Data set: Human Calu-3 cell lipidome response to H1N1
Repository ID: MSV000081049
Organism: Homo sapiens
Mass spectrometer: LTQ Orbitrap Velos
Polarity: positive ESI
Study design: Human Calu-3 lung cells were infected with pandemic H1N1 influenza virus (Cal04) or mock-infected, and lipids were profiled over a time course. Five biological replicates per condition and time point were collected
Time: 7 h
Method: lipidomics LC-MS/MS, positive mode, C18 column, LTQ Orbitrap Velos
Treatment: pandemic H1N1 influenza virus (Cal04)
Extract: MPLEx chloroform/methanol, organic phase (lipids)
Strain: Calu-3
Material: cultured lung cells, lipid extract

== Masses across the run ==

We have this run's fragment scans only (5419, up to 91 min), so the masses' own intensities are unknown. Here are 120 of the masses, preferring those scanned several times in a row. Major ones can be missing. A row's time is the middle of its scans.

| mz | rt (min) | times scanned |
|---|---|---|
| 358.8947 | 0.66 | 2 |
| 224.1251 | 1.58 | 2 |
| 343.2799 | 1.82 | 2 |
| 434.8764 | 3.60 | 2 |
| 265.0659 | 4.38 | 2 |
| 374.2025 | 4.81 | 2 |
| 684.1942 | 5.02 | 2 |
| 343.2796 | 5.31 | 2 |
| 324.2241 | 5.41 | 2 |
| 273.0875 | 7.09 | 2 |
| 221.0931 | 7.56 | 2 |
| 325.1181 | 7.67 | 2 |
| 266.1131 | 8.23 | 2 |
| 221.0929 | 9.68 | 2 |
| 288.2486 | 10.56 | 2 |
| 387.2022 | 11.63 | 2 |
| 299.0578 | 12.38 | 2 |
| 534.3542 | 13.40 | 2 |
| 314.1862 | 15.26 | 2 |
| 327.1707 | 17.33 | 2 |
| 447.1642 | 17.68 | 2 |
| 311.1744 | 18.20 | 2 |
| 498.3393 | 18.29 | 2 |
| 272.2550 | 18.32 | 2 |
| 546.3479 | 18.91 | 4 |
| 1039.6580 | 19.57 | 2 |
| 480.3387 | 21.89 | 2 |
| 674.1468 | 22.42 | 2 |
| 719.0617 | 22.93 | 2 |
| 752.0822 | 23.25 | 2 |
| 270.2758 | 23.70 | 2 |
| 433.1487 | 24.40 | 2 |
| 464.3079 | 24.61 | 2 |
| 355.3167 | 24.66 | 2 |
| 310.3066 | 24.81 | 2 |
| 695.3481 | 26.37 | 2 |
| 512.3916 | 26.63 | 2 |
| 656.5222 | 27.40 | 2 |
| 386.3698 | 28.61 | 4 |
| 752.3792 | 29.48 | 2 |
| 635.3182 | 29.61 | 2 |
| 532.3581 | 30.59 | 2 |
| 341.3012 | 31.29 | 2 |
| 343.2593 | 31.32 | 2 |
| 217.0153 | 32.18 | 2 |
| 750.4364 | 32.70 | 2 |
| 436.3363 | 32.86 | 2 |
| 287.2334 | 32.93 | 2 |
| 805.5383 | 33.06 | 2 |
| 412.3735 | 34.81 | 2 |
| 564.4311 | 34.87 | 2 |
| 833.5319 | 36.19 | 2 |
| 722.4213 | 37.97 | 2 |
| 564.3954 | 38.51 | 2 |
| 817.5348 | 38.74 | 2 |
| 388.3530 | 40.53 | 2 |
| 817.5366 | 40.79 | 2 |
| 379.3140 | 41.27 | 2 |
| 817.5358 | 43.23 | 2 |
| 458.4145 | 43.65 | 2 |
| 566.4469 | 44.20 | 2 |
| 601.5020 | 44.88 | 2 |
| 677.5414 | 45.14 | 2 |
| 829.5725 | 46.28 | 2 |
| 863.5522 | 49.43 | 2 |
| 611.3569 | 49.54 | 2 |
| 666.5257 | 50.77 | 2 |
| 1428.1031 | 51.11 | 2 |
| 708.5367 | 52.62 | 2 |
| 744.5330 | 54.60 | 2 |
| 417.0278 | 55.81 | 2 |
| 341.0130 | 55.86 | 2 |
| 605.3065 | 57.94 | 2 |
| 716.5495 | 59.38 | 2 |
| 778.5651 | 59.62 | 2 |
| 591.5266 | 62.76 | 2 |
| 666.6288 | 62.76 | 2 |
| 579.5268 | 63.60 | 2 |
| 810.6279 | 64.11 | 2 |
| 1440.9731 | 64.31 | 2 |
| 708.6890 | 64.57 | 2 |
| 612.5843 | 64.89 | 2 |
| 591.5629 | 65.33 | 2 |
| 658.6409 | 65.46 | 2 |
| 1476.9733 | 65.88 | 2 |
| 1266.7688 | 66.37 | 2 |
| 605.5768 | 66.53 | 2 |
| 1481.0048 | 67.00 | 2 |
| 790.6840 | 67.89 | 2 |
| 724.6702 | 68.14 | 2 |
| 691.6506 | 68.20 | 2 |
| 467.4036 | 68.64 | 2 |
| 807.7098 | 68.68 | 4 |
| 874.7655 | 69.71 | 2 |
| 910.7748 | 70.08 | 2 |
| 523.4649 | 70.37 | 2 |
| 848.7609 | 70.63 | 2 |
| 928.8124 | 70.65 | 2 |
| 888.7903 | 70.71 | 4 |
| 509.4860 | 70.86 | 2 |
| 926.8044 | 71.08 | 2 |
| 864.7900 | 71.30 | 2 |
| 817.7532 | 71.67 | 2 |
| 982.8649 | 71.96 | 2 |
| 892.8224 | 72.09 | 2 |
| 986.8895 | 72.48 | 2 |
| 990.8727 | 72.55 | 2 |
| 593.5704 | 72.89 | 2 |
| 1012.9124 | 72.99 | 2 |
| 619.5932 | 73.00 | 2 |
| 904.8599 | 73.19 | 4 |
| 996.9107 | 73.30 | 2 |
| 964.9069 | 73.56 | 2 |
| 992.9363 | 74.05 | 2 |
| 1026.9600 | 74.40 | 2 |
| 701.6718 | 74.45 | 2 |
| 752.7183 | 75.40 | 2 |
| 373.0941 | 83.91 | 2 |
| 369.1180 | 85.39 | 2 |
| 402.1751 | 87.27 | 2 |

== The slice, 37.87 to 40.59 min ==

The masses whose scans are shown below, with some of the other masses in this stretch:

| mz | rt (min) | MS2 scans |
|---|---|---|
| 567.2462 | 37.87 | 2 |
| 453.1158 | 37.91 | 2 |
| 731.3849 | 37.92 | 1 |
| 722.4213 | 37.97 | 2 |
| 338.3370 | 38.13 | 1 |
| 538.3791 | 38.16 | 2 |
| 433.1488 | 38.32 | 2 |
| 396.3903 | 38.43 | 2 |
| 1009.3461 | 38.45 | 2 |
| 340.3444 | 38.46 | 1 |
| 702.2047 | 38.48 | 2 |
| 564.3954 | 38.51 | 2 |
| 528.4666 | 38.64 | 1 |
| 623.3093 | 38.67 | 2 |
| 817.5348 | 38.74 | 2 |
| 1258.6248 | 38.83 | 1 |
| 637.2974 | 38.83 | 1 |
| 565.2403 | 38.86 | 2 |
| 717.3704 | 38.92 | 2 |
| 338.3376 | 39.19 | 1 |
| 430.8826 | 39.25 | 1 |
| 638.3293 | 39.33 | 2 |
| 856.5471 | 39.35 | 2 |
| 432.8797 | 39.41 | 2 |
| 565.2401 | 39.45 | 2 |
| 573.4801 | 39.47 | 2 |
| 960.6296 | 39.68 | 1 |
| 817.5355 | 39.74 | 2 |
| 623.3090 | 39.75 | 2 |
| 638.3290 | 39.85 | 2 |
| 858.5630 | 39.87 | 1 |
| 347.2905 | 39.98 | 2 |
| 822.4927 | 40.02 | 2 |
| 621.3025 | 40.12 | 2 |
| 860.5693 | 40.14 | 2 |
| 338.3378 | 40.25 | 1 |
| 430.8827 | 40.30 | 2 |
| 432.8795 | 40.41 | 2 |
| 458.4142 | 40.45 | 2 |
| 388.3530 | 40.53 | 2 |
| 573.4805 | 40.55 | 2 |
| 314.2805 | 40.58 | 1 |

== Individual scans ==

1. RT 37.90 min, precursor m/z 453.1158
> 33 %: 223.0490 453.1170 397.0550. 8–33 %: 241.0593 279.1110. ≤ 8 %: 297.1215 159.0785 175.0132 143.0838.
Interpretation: Ion formula probably C22H22NaO9+. A better scan would help confirm this. Some main peaks are unassigned, so the spectrum may be mixed.

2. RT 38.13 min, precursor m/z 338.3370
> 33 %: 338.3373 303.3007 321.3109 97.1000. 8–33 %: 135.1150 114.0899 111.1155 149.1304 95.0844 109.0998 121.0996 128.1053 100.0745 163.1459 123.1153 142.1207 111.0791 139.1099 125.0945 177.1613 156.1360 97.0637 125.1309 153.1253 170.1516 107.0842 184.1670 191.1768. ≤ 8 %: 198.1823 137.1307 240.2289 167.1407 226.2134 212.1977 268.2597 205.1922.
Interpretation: Neutral losses: NH3 to 321.3109, H2O + NH3 to 303.3007.

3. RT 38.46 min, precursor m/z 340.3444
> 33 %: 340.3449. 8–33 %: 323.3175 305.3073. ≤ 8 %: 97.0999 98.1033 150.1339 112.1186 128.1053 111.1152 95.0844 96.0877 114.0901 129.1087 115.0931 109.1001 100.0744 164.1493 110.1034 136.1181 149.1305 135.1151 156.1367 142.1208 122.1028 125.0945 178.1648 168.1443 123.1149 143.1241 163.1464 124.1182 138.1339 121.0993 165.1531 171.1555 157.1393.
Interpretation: Neutral losses: NH3 to 323.3175, H2O + NH3 to 305.3073.

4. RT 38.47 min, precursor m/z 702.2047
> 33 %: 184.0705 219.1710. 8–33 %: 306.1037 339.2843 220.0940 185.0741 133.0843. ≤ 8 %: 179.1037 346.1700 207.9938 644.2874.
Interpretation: C31H36ClF3N3O10+ fits the precursor's mass; [M+H]+ of C31H35ClF3N3O10. Structure not assigned.
Fragment ions: 179.1037 = C9H14F3+; 219.1710 = C10H23N2O3+

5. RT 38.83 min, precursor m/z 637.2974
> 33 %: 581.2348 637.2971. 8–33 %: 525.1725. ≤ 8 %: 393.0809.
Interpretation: Neutral losses: C4H8 to 581.2348. Tentative formulas, best first: C34H46NaO10+ 0.46.

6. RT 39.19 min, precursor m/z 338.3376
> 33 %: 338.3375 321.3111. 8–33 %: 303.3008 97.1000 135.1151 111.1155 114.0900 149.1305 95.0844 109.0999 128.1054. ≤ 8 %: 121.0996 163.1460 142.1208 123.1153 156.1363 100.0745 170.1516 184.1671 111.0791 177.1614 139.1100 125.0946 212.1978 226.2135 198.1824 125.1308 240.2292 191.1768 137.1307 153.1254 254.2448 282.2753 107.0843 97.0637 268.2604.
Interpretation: Neutral losses: NH3 to 321.3111, H2O + NH3 to 303.3008.

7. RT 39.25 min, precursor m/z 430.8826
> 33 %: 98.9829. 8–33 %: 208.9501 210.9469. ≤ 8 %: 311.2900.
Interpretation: Likely inorganic or metal-containing ion.

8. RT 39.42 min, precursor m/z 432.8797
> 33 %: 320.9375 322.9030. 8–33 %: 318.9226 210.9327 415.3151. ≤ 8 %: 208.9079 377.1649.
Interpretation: Likely inorganic or metal-containing ion. A better scan would help confirm this.

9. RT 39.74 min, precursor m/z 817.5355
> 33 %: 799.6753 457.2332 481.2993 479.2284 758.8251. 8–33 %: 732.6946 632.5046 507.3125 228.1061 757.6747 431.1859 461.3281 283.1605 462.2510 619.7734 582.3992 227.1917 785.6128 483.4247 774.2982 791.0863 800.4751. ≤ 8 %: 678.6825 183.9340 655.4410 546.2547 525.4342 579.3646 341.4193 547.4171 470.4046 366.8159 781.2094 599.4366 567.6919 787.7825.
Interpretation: Ion formula probably C42H78N2O11P+. A better scan would help confirm this.

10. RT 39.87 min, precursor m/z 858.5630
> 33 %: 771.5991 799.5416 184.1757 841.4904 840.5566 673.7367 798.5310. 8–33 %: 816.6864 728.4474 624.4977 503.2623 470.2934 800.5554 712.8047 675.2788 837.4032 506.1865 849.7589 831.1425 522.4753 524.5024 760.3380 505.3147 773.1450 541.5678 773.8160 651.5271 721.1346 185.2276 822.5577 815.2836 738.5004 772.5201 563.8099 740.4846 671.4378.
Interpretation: Ion formula probably C44H81N3O11P+. Another ion of the same compound would help confirm this.

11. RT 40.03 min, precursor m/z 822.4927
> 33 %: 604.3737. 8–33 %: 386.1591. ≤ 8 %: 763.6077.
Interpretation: Ion formula probably C42H74NNaO11P+. Another ion of the same compound would help confirm this.

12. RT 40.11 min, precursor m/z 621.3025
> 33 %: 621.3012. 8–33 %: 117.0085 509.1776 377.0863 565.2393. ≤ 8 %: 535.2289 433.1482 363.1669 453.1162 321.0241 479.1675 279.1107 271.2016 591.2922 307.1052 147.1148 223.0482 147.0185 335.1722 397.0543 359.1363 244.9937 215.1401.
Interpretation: Neutral losses: CH2O to 591.2922, C4H8 to 565.2393. Tentative formulas, best first: C31H45N2O11+ 0.11.

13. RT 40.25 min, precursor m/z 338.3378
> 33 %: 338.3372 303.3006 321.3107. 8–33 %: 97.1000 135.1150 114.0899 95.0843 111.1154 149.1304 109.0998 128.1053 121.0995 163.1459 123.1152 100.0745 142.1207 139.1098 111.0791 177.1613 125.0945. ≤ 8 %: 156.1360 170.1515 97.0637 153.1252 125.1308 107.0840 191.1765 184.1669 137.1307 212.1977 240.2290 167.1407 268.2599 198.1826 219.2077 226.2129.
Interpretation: Neutral losses: NH3 to 321.3107, H2O + NH3 to 303.3006.

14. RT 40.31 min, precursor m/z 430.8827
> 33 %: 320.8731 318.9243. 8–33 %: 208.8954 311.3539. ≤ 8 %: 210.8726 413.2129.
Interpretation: Likely inorganic or metal-containing ion. A better scan would help confirm this.

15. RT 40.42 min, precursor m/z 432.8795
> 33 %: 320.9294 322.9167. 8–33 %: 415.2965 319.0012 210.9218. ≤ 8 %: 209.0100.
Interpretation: Likely inorganic or metal-containing ion. A better scan would help confirm this.

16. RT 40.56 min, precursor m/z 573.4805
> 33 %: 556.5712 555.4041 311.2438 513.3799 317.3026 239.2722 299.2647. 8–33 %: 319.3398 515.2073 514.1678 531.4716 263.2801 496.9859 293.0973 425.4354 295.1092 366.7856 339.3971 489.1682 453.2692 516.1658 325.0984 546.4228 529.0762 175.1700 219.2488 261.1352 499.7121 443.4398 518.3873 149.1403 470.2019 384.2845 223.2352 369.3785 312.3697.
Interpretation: Neutral losses: C2H2O to 531.4716. By mass alone: 149.1403 C5H17N4O+.

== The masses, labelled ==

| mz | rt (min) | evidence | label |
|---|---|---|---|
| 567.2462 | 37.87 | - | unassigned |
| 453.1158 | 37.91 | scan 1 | tentatively C22H22NaO9+ (the spectrum may be mixed) |
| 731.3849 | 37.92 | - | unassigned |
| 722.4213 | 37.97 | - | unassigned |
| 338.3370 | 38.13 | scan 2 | unassigned |
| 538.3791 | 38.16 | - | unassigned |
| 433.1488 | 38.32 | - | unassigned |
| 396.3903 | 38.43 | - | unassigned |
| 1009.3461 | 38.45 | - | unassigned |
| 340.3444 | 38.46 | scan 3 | unassigned |
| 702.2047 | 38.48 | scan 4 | probably C31H35ClF3N3O10 [M+H]+ |
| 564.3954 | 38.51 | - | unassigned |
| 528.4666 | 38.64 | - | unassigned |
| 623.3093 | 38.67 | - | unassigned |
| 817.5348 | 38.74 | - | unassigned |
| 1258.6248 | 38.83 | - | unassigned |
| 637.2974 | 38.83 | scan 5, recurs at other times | unassigned (perhaps background, or a peak's tail) |
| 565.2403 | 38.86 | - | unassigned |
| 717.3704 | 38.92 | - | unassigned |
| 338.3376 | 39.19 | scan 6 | unassigned |
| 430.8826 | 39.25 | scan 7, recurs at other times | probably an inorganic or metal-containing ion (perhaps background, or a peak's tail) |
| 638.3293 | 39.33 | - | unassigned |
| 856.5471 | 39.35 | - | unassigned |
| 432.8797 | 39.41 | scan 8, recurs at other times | probably an inorganic or metal-containing ion (perhaps background, or a peak's tail) |
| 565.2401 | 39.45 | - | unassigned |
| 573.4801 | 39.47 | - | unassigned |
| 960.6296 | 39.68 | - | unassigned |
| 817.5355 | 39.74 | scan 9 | tentatively C42H78N2O11P+ |
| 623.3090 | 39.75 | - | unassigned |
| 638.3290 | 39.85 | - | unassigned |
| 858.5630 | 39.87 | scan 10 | tentatively C44H81N3O11P+ |
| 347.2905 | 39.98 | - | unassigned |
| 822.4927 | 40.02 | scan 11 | tentatively C42H74NNaO11P+ |
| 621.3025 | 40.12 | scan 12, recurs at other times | unassigned (perhaps background, or a peak's tail) |
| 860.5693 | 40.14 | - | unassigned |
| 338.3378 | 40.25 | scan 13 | unassigned |
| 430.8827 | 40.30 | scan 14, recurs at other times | probably an inorganic or metal-containing ion (perhaps background, or a peak's tail) |
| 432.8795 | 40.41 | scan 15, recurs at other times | probably an inorganic or metal-containing ion (perhaps background, or a peak's tail) |
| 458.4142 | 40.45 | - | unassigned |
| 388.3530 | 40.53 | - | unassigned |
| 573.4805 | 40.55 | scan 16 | unassigned |
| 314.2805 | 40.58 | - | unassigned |